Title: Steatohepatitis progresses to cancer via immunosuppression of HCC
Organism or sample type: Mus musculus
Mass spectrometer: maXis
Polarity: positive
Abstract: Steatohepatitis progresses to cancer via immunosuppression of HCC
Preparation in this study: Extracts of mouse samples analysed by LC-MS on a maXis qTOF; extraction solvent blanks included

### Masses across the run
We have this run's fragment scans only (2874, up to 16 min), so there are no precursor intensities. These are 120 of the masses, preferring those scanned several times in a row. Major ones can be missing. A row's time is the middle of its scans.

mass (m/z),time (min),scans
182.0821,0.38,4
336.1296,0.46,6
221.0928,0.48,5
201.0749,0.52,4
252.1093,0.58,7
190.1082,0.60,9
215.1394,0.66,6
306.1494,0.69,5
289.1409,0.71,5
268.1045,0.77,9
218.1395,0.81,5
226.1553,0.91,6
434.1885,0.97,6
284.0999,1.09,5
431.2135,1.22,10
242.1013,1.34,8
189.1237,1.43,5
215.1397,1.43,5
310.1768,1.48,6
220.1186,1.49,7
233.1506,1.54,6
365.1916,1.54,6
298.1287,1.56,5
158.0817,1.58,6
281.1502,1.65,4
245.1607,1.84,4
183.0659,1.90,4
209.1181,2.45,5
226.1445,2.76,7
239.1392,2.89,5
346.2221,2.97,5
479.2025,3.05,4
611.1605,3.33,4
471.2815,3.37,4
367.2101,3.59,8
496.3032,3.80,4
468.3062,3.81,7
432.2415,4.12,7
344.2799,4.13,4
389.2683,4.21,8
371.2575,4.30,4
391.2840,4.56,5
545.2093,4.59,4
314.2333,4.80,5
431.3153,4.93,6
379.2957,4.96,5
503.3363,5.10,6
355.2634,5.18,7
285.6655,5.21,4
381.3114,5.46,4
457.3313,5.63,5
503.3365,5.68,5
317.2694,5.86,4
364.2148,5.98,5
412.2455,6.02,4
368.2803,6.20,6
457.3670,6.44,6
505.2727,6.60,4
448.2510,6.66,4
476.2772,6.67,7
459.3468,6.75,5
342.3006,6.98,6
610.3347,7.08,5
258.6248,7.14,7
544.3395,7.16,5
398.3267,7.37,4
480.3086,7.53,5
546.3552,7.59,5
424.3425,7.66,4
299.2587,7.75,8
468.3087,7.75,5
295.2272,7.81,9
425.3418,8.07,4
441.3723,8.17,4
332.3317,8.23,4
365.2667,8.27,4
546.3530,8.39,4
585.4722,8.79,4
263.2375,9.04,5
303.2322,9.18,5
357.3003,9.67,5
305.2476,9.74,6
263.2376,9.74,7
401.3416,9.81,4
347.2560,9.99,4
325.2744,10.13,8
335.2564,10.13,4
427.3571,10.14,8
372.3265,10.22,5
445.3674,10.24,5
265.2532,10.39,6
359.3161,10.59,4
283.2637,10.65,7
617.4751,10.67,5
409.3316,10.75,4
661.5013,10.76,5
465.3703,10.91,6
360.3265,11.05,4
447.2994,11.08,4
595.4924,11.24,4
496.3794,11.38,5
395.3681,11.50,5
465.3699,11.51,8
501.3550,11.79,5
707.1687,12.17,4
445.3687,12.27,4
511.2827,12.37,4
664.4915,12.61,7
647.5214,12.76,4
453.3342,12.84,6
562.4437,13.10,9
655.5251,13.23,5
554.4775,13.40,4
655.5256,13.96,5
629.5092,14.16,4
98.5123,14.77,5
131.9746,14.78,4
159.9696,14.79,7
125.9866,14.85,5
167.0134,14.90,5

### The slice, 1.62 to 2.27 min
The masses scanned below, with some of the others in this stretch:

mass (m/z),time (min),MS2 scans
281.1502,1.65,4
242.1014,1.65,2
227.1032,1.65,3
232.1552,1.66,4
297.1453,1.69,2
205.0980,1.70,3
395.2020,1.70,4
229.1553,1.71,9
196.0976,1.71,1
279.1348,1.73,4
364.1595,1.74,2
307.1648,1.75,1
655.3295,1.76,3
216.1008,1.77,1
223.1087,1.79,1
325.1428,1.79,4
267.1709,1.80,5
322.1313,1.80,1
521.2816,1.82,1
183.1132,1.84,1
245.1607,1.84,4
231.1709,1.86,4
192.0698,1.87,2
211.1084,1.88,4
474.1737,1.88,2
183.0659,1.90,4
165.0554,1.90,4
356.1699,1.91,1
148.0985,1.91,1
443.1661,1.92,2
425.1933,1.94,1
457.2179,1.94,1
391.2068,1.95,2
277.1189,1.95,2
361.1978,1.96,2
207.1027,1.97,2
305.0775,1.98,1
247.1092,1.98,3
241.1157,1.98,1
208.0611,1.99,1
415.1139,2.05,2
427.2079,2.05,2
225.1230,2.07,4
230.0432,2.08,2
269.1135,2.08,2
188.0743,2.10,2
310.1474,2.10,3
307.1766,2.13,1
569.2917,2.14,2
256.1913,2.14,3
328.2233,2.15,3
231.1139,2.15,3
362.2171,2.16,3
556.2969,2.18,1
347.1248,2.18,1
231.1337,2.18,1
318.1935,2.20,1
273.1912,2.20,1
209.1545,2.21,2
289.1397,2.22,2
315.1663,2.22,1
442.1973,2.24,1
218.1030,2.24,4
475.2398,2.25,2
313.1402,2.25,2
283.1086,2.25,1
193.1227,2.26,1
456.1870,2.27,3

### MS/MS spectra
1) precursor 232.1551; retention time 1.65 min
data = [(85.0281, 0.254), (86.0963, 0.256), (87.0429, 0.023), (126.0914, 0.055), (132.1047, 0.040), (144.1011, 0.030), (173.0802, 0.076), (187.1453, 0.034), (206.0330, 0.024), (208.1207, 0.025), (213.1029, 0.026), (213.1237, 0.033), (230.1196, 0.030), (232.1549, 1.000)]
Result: Level 3: CAR 4:0 | C11H21NO4 | [M+H]+.
Annotated peaks: 85.0281: C4H5O2+; 86.0963: C5H12N+; 126.0914: C7H12NO+; 173.0802: C8H13O4+; 232.1549: C11H22NO4+ (precursor)

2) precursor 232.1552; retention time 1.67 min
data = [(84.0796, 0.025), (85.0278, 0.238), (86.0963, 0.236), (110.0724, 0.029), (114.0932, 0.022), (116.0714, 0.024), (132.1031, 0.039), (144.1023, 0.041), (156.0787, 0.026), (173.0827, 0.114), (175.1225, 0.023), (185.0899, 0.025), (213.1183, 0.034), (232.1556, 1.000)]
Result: Level 3: CAR 4:0 | C11H21NO4 | [M+H]+.
Annotated peaks: 85.0278: C4H5O2+; 86.0963: C5H12N+; 116.0714: C5H10NO2+; 132.1031: C6H14NO2+; 144.1023: C7H14NO2+; 232.1556: C11H22NO4+ (precursor)

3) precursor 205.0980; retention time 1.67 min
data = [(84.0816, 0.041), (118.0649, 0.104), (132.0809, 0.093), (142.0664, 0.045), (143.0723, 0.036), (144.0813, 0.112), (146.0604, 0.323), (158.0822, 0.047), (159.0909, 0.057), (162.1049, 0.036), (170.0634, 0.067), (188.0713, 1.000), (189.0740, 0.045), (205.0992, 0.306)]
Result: Tentative: Tryptophan (C11H12N2O2, [M+H]+), NC(Cc1c[nH]c2ccccc12)C(=O)O, or a close isomer. The isomer O=C(O)CNCc1c[nH]c2ccccc12 fits about as well. Compound class: Organoheterocyclic compounds / Indoles and derivatives.
Annotated peaks: 118.0649: C8H8N+; 132.0809: C9H10N+; 142.0664: C10H8N+; 144.0813: C10H10N+; 146.0604: C9H8NO+; 188.0713: C11H10NO2+; 205.0992: C11H13N2O2+ (precursor)

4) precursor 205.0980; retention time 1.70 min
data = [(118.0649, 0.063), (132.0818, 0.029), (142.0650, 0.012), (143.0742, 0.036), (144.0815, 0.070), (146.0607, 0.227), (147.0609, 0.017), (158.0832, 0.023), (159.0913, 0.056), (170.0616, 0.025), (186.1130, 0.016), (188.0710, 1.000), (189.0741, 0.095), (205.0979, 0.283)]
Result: Level 2: Tryptophan | C11H12N2O2 | [M+H]+ | c1ccc2c(CC(N)C(=O)O)c[nH]c2c1 The spectrum does not separate it from O=C(O)CNCc1c[nH]c2ccccc12. Belongs to Indoles and derivatives.
Annotated peaks: 118.0649: C8H8N+; 132.0818: C9H10N+; 144.0815: C10H10N+; 146.0607: C9H8NO+; 159.0913: C10H11N2+; 188.0710: C11H10NO2+; 205.0979: C11H13N2O2+ (precursor)

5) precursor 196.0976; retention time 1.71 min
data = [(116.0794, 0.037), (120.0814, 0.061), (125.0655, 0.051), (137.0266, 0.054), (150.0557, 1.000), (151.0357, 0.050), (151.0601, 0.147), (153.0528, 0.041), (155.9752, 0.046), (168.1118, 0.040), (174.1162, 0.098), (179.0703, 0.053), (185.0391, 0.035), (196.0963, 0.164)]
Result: Likely formula C10H13NO3 ([M+H]+, ion C10H14NO3+). (p = 0.95).
Annotated peaks: 120.0814: C8H10N+; 150.0557: C8H8NO2+; 179.0703: C10H11O3+; 196.0963: C10H14NO3+ (precursor)

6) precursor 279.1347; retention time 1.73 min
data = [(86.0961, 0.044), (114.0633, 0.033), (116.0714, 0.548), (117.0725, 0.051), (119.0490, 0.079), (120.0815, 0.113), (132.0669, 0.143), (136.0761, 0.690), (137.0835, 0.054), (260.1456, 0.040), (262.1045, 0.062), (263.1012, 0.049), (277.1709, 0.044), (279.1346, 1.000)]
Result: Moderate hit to tyrosyl-proline, O=C(C(N)Cc1ccc(O)cc1)N1CCCC1C(=O)O; C14H18N2O4 as [M+H]+. The formula is firmer than the structure. Belongs to Organic acids and derivatives > Carboxylic acids and derivatives.
Annotated peaks: 86.0961: C5H12N+; 116.0714: C5H10NO2+; 119.0490: C8H7O+; 120.0815: C8H10N+; 132.0669: C5H10NO3+; 136.0761: C8H10NO+; 279.1346: C14H19N2O4+ (precursor)

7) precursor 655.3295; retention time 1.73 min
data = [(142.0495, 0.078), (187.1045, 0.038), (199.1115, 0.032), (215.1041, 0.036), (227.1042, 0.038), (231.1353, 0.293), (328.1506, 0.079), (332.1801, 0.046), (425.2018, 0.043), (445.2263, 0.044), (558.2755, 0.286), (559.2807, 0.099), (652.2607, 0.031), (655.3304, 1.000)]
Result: Likely formula C29H46N6O11 ([M+H]+, ion C29H47N6O11+). (p = 0.93). Class: Carboxylic acids and derivatives.
Annotated peaks: 142.0495: C6H8NO3+; 199.1115: C14H15O+; 328.1506: C14H22N3O6+; 558.2755: C24H40N5O10+; 655.3304: C29H47N6O11+ (precursor)
Ranked candidates for C29H46N6O11 [M+H]+: CC(C)C(NC(=O)C1CC(O)CN1C(=O)C(NC(=O)C1CC(O)CN1C(=O)C1CC(O)CN1C(=O)C1CCCN1)C(C)O)C(=O)O (in silico) (0.16); something else (0.84)

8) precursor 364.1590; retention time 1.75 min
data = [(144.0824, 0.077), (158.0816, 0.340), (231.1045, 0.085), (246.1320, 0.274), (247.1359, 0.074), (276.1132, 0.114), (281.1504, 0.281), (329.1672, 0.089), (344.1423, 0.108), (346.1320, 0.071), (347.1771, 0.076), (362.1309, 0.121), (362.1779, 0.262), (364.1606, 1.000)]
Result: Unknown.

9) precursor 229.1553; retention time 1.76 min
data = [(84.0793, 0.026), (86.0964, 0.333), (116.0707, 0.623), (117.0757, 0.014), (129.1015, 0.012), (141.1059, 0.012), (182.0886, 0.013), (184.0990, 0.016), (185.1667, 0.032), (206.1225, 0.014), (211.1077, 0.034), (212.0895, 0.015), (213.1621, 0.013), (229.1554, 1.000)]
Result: Likely formula C11H20N2O3 ([M+H]+, ion C11H21N2O3+). (p = 0.97). Class: Carboxylic acids and derivatives.
Annotated peaks: 86.0964: C5H12N+; 116.0707: C5H10NO2+; 229.1554: C11H21N2O3+ (precursor)
Ranked candidates for C11H20N2O3 [M+H]+: H-Ile-Pro-OH, CCC(C)C(N)C(=O)N1CCCC1C(=O)O (0.18); Leucylproline, CC(C)CC(N)C(=O)N1CCCC1C(=O)O (0.14); something else (0.68)

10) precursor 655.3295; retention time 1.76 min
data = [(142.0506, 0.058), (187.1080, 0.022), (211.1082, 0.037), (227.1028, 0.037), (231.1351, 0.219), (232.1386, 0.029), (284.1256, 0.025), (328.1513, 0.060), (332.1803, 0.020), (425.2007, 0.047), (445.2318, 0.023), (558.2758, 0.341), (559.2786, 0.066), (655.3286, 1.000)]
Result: Likely formula C29H46N6O11 ([M+H]+, ion C29H47N6O11+). (p = 0.95). Class: Carboxylic acids and derivatives.
Annotated peaks: 142.0506: C6H8NO3+; 187.1080: C8H15N2O3+; 211.1082: C10H15N2O3+; 227.1028: C10H15N2O4+; 284.1256: C12H18N3O5+; 328.1513: C14H22N3O6+; 558.2758: C24H40N5O10+; 655.3286: C29H47N6O11+ (precursor)
Ranked candidates for C29H46N6O11 [M+H]+: CC(C)C(NC(=O)C1CC(O)CN1C(=O)C(NC(=O)C1CC(O)CN1C(=O)C1CC(O)CN1C(=O)C1CCCN1)C(C)O)C(=O)O (in silico) (0.16); something else (0.84)

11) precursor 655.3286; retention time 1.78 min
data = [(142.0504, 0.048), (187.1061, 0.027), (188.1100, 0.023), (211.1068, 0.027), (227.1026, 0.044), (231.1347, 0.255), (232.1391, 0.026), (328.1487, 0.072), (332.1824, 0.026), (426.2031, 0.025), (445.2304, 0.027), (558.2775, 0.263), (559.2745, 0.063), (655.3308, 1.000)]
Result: Likely formula C29H46N6O11 ([M+H]+, ion C29H47N6O11+). (p = 0.92). Class: Carboxylic acids and derivatives.
Annotated peaks: 142.0504: C6H8NO3+; 227.1026: C10H15N2O4+; 332.1824: C14H26N3O6+; 445.2304: C19H33N4O8+; 558.2775: C24H40N5O10+; 655.3308: C29H47N6O11+ (precursor)
Ranked candidates for C29H46N6O11 [M+H]+: CC(C)C(NC(=O)C1CC(O)CN1C(=O)C(NC(=O)C1CC(O)CN1C(=O)C1CC(O)CN1C(=O)C1CCCN1)C(C)O)C(=O)O (in silico) (0.16); something else (0.84)

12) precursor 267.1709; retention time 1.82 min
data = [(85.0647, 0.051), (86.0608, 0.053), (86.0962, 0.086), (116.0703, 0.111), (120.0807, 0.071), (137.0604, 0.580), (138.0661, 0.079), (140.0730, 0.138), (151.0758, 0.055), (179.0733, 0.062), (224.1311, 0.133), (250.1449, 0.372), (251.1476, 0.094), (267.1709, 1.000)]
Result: Likely formula C14H22N2O3 ([M+H]+, ion C14H23N2O3+). (p = 0.92).
Annotated peaks: 85.0647: C5H9O+; 86.0608: C4H8NO+; 86.0962: C5H12N+; 116.0703: C5H10NO2+; 120.0807: C8H10N+; 137.0604: C8H9O2+; 151.0758: C9H11O2+; 250.1449: C14H20NO3+; 267.1709: C14H23N2O3+ (precursor)

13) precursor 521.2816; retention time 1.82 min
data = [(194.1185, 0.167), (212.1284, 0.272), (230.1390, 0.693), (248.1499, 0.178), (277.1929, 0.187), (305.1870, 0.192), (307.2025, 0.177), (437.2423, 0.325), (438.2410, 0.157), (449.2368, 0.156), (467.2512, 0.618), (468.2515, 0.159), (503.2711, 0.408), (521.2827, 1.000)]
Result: Likely formula C22H40N4O10 ([M+H]+, ion C22H41N4O10+). (p = 0.87). Class: Carboxylic acids and derivatives.
Annotated peaks: 194.1185: C11H16NO2+; 212.1284: C11H18NO3+; 230.1390: C11H20NO4+; 248.1499: C11H22NO5+; 277.1929: C16H25N2O2+; 307.2025: C17H27N2O3+; 437.2423: C21H33N4O6+; 467.2512: C22H35N4O7+; 503.2711: C22H39N4O9+; 521.2827: C22H41N4O10+ (precursor)

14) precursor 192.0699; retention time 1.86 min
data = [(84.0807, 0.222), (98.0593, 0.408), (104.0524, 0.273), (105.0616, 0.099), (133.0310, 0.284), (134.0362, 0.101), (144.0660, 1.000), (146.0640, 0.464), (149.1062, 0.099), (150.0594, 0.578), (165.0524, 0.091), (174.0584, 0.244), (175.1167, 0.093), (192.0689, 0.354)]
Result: Formula C7H13NO3S, ion [M+H]+. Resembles N-acetyl-dl-methionine (CSCCC(NC(C)=O)C(=O)O) but not peak for peak; possibly an isomer. Ambiguous: CCCC(=O)NC(CS)C(=O)O fits too. Class: Organic acids and derivatives > Carboxylic acids and derivatives.
Annotated peaks: 98.0593: C5H8NO+; 104.0524: C4H10NS+; 144.0660: C6H10NO3+; 146.0640: C6H12NOS+; 150.0594: C5H12NO2S+; 174.0584: C7H12NO2S+; 192.0689: C7H14NO3S+ (precursor)

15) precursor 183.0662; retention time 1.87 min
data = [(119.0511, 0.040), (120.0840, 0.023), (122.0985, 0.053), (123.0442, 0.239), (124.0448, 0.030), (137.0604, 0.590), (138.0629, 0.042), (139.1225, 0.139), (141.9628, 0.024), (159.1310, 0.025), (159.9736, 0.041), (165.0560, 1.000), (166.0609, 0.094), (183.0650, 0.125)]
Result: Tentatively 3,5-Dihydroxyphenylpropionoic acid, O=C(O)CCc1cc(O)cc(O)c1 (C9H10O4, [M+H]+). This scan alone may not settle the call. (p = 0.67).
Annotated peaks: 123.0442: C7H7O2+; 137.0604: C8H9O2+; 165.0560: C9H9O3+; 183.0650: C9H11O4+ (precursor)
Ranked candidates for C9H10O4 [M+H]+: 3,5-Dihydroxyphenylpropionoic acid, O=C(O)CCc1cc(O)cc(O)c1 (0.67); something else (0.33)

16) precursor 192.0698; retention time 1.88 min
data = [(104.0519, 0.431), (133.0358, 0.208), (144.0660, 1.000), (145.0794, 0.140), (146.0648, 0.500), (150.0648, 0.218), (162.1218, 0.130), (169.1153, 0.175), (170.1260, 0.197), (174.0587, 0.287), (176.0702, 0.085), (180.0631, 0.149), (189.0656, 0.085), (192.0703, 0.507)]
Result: Likely formula C7H13NO3S ([M+H]+, ion C7H14NO3S+). (p = 0.99). Class: Carboxylic acids and derivatives.
Annotated peaks: 144.0660: C6H10NO3+; 146.0648: C6H12NOS+; 174.0587: C7H12NO2S+; 192.0703: C7H14NO3S+ (precursor)
Ranked candidates for C7H13NO3S [M+H]+: N-acetyl-dl-methionine, CSCCC(NC(C)=O)C(=O)O (0.35); 2-(butanoylamino)-3-sulfanylpropanoic acid, CCCC(=O)NC(CS)C(=O)O (0.07); something else (0.58)

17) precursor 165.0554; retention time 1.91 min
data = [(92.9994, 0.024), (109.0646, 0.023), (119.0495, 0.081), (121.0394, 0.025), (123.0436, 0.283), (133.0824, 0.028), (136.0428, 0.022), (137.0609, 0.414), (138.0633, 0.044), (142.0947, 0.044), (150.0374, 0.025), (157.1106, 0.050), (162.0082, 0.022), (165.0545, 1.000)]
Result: Elutes with scan 15, and together they fit one molecule, C9H10O4, as [M+H]+ there and [M+H-H2O]+ here. So this ion is probably C9H9O3+.
Annotated peaks: 109.0646: C7H9O+; 119.0495: C8H7O+; 123.0436: C7H7O2+; 137.0609: C8H9O2+; 165.0545: C9H9O3+ (precursor)

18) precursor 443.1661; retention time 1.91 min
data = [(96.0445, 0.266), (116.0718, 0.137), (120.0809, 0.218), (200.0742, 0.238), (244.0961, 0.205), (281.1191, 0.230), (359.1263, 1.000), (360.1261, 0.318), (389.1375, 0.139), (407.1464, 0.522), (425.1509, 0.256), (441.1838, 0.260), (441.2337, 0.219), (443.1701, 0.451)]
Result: Mass differences fit 2 H2O to 407.1464. Small ions: 120.0809 C8H10N+, 116.0718 C5H10NO2+. Commonly read as 120.0809 (phenylalanine immonium), though other structures fit.

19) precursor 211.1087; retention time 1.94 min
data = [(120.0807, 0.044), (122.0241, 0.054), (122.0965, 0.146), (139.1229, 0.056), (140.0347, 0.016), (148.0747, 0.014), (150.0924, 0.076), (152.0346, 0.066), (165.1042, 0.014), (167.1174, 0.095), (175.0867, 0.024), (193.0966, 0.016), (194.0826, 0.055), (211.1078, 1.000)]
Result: The ion is C10H15N2O3+. (p = 1.00).
Annotated peaks: 120.0807: C8H10N+; 122.0241: C6H4NO2+; 122.0965: C8H12N+; 139.1229: C8H15N2+; 140.0347: C6H6NO3+; 150.0924: C9H12NO+; 152.0346: C7H6NO3+; 167.1174: C9H15N2O+; 175.0867: C10H11N2O+; 193.0966: C10H13N2O2+; 194.0826: C10H12NO3+; 211.1078: C10H15N2O3+ (precursor)

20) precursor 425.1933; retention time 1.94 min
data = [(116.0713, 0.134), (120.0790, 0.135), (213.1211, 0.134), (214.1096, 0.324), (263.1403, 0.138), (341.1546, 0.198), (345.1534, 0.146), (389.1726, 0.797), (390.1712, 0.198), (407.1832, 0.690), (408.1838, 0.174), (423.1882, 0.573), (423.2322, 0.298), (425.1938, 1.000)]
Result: Mass differences fit H2O to 407.1832, 2 H2O to 389.1726, C6H10O5 to 263.1403. Small ions: 116.0713 C5H10NO2+.

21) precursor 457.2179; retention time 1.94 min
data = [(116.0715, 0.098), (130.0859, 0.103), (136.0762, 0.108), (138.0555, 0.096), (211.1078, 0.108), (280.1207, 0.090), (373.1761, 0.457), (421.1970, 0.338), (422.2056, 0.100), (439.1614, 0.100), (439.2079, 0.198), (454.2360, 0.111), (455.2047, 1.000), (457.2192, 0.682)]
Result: Tentative formulas, best first: C21H33N2O9+ 0.59. If right, neutral C21H32N2O9, [M+H]+. If C21H33N2O9+: assigned product ions: 439.2079 C21H31N2O8+, 421.1970 C21H29N2O7+, 373.1761 C20H25N2O5+, 211.1078 C10H15N2O3+, 138.0555 C7H8NO2+, 136.0762 C8H10NO+, 130.0859 C6H12NO2+, 116.0715 C5H10NO2+. Mass differences fit H2O to 439.2079, 2 H2O to 421.1970.

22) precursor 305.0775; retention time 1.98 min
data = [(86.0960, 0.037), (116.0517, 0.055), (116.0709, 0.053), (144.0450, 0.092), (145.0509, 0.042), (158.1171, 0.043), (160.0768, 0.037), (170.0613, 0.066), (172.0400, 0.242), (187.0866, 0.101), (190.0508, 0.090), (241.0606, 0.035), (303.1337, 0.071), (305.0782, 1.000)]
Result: Likely formula C14H12N2O6 ([M+H]+, ion C14H13N2O6+). (p = 0.91). Class: Carboxylic acids and derivatives.
Annotated peaks: 144.0450: C9H6NO+; 160.0768: C10H10NO+; 170.0613: C11H8NO+; 172.0400: C10H6NO2+; 187.0866: C11H11N2O+; 190.0508: C10H8NO3+; 241.0606: C13H9N2O3+; 305.0782: C14H13N2O6+ (precursor)
Ranked candidates for C14H12N2O6 [M+H]+: 2-(2-oxo-1,2-dihydroquinoline-4-carboxamido)succinic acid, O=C(O)CC(NC(=O)c1cc(O)nc2ccccc12)C(=O)O (0.29); something else (0.71)

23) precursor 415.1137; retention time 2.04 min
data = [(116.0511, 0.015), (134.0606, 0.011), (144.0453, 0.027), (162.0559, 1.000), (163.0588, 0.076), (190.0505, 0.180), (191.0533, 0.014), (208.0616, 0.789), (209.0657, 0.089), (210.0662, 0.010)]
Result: The ion is C20H19N2O8+. (p = 0.98).
Annotated peaks: 162.0559: C9H8NO2+; 190.0505: C10H8NO3+; 208.0616: C10H10NO4+

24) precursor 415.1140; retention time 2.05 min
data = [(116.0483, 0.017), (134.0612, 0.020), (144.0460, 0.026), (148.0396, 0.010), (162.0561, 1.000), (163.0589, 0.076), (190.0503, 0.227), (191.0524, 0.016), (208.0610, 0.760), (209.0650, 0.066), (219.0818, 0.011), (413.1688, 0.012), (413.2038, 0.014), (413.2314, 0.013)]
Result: The ion is C20H19N2O8+. (p = 0.98).
Annotated peaks: 162.0561: C9H8NO2+; 190.0503: C10H8NO3+; 208.0610: C10H10NO4+

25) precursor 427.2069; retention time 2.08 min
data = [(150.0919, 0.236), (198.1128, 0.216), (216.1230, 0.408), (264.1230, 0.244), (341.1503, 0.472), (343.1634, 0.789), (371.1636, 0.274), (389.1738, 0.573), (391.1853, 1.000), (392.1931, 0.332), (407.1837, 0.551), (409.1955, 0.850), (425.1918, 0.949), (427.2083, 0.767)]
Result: Tentative formulas, best first: C20H31N2O8+ 0.39. Mass differences fit H2O to 409.1955, 2 H2O to 391.1853.

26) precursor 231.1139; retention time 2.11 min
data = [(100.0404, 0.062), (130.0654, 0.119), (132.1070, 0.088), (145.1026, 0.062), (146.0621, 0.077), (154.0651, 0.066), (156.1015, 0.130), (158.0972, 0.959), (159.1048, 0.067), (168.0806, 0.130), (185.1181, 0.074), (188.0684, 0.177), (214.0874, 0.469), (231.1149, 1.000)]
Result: Formula C13H14N2O2, ion [M+H]+. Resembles Tetrahydroharman-3-carboxylic acid (c12c([nH]c3ccccc13)C(C)NC(C(=O)O)C2) but not peak for peak; possibly an isomer. Belongs to Alkaloids and derivatives > Harmala alkaloids.
Annotated peaks: 130.0654: C9H8N+; 154.0651: C11H8N+; 158.0972: C11H12N+; 168.0806: C12H10N+; 214.0874: C13H12NO2+; 231.1149: C13H15N2O2+ (precursor)

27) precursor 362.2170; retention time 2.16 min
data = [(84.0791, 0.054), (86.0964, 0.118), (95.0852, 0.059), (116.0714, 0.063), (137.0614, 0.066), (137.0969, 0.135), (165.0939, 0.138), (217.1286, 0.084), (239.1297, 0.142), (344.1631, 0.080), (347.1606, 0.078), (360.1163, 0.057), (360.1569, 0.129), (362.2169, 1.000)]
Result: Small ions: 137.0969 C9H13O+, 116.0714 C5H10NO2+, 95.0852 C7H11+, 86.0964 C5H12N+. Commonly read as 86.0964 (leucine or isoleucine immonium), though other structures fit.

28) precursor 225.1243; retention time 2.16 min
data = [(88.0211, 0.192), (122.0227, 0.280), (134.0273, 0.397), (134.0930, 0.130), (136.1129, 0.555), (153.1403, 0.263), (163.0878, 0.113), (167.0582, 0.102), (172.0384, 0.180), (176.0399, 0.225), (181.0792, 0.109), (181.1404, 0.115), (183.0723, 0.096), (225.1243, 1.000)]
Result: Tentative composition C11H17N2O3+. This scan alone may not settle the call.

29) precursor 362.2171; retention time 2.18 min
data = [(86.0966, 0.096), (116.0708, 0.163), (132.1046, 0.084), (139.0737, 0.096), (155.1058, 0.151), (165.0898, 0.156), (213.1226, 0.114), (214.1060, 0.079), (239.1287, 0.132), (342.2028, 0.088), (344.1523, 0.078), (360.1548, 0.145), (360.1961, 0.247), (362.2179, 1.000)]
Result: Small ions: 116.0708 C5H10NO2+, 86.0966 C5H12N+. Commonly read as 86.0966 (leucine or isoleucine immonium), though other structures fit.

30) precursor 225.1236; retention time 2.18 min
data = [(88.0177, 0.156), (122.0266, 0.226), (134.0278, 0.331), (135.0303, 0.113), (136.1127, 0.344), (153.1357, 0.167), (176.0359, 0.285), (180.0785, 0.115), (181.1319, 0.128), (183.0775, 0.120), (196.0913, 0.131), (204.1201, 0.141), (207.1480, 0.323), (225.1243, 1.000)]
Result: Tentative composition C11H17N2O3+.

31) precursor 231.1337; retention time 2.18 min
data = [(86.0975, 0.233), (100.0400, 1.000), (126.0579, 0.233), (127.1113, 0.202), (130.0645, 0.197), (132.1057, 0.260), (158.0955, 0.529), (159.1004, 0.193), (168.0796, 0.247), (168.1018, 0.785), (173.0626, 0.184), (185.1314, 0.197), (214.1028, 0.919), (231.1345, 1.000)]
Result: Tentative composition C10H19N2O4+.

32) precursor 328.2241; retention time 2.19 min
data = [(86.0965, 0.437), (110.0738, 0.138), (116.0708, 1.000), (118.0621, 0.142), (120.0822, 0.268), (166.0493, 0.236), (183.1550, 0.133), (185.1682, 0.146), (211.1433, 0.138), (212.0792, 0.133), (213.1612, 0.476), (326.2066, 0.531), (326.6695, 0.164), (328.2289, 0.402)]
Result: Likely formula C16H29N3O4 ([M+H]+, ion C16H30N3O4+). This scan alone may not settle the call. (p = 0.73).
Annotated peaks: 86.0965: C5H12N+; 116.0708: C5H10NO2+; 118.0621: C3H8N3O2+; 166.0493: C8H8NO3+; 211.1433: C11H19N2O2+; 212.0792: C9H12N2O4+•; 213.1612: C11H21N2O2+
Ranked candidates for C16H29N3O4 [M+H]+: Ile-Val-Pro, CCC(C)C(N)C(=O)NC(C(=O)N1CCCC1C(=O)O)C(C)C (0.11); Val-Leu-Pro, CC(C)CC(NC(=O)C(N)C(C)C)C(=O)N1CCCC1C(=O)O (0.11); Val-Ile-Pro, CCC(C)C(NC(=O)C(N)C(C)C)C(=O)N1CCCC1C(=O)O (0.11); Leu-Val-Pro, CC(C)CC(N)C(=O)NC(C(=O)N1CCCC1C(=O)O)C(C)C (0.09); something else (0.58)

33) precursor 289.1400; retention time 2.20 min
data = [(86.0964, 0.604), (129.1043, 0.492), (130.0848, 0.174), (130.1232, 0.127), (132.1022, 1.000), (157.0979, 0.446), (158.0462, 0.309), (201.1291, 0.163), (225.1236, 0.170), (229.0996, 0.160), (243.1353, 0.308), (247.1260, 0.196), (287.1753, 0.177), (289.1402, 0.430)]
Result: Likely formula C12H20N2O6 ([M+H]+, ion C12H21N2O6+). (p = 0.79). Class: Carboxylic acids and derivatives.
Annotated peaks: 86.0964: C5H12N+; 130.1232: C7H16NO+; 132.1022: C6H14NO2+; 157.0979: C7H13N2O2+; 158.0462: C6H8NO4+; 225.1236: C11H17N2O3+; 243.1353: C11H19N2O4+; 289.1402: C12H21N2O6+ (precursor)

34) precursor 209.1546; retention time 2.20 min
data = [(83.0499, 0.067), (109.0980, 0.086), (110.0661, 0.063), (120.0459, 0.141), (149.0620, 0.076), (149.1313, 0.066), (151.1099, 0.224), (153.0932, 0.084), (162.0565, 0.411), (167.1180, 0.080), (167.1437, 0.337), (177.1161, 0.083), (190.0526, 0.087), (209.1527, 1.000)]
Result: Tentative composition C13H21O2+.

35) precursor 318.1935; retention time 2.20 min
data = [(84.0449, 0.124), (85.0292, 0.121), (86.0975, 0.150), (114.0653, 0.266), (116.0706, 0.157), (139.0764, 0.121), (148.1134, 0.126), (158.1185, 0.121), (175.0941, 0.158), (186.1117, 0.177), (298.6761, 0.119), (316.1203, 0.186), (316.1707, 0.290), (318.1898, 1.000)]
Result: Small ions: 158.1185 C8H16NO2+, 148.1134 C10H14N+, 139.0764 C8H11O2+, 116.0706 C5H10NO2+, 86.0975 C5H12N+, 85.0292 C4H5O2+, 84.0449 C4H6NO+. Commonly read as 86.0975 (leucine or isoleucine immonium), 84.0449 (glutamate or glutamine fragment), though other structures fit.

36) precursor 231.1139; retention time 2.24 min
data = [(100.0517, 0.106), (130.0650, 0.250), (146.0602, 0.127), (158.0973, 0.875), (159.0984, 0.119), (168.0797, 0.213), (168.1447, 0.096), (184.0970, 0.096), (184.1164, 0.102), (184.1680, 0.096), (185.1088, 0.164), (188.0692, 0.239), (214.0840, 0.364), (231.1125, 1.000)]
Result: Likely formula C13H14N2O2 ([M+H]+, ion C13H15N2O2+). (p = 0.84).
Annotated peaks: 130.0650: C9H8N+; 146.0602: C9H8NO+; 158.0973: C11H12N+; 185.1088: C12H13N2+; 231.1125: C13H15N2O2+ (precursor)
Ranked candidates for C13H14N2O2 [M+H]+: Tetrahydroharman-3-carboxylic acid, CC1NC(C(=O)O)Cc2c1[nH]c1ccccc21 (0.32); something else (0.68)

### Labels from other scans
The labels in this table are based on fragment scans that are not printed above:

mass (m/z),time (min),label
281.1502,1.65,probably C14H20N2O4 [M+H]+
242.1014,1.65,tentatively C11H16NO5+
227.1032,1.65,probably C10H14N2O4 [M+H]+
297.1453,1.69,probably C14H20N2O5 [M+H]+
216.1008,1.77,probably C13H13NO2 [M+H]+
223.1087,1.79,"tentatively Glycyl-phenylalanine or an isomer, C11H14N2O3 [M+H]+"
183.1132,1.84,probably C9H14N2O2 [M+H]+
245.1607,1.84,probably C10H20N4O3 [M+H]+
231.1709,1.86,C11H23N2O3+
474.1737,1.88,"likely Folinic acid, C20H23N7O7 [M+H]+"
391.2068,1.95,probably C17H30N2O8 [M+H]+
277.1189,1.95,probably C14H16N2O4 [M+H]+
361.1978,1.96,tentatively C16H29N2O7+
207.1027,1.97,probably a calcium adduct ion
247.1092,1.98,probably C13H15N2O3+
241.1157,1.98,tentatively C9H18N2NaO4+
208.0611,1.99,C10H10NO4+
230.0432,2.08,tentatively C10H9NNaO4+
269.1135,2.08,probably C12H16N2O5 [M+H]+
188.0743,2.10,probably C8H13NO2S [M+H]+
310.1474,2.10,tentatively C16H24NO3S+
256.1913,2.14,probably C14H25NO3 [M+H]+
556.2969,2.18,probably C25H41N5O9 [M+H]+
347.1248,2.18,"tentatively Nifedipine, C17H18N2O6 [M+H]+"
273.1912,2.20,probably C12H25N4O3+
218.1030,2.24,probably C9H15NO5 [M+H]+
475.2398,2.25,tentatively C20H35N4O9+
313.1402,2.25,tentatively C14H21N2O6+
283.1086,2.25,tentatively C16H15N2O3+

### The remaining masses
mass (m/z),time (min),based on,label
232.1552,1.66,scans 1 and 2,"CAR 4:0, C11H21NO4 [M+H]+"
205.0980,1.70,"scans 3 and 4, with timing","putatively Tryptophan or an isomer, C11H12N2O2 [M+H]+, though it may just be [M+H-H2O]+ of the molecule that gives 223.1087 (tentatively Glycyl-phenylalanine or an isomer)"
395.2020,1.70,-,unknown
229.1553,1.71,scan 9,probably C11H20N2O3 [M+H]+
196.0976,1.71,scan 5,probably C10H13NO3 [M+H]+
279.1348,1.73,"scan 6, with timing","tentatively tyrosyl-proline or an isomer, C14H18N2O4 [M+H]+, though it may just be [M+H-H2O]+ of the molecule that gives 297.1453 (C14H20N2O5)"
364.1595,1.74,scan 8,unknown
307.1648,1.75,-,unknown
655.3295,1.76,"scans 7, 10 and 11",probably C29H46N6O11 [M+H]+
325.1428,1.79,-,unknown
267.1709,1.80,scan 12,probably C14H22N2O3 [M+H]+
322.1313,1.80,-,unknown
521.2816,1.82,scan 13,probably C22H40N4O10 [M+H]+
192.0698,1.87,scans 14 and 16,"tentatively N-acetyl-dl-methionine or an isomer, C7H13NO3S [M+H]+"
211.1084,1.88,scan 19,C10H15N2O3+
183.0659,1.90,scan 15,"tentatively 3,5-Dihydroxyphenylpropionoic acid, C9H10O4 [M+H]+"
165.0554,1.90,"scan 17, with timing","probably [M+H-H2O]+ of the molecule that gives 183.0659 (tentatively 3,5-Dihydroxyphenylpropionoic acid)"
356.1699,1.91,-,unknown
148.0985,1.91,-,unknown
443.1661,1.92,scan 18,unknown
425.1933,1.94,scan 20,unknown
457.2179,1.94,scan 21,unknown
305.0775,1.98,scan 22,probably C14H12N2O6 [M+H]+
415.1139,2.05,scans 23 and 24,C20H19N2O8+
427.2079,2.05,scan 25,unknown
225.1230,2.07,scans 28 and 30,tentatively C11H17N2O3+
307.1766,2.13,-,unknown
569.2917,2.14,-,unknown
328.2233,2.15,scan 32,probably C16H29N3O4 [M+H]+
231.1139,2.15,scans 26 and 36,"tentatively Tetrahydroharman-3-carboxylic acid or an isomer, C13H14N2O2 [M+H]+"
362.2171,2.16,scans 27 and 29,unknown
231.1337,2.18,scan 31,tentatively C10H19N2O4+
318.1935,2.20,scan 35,unknown
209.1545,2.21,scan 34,tentatively C13H21O2+
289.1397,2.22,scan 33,probably C12H20N2O6 [M+H]+
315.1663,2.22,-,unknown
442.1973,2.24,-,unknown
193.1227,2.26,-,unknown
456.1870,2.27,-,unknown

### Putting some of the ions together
- At 1.90 min, 2 masses probably come from one molecule, tentatively 3,5-Dihydroxyphenylpropionoic acid (C9H10O4): 183.0659 [M+H]+ and 165.0554 [M+H-H2O]+.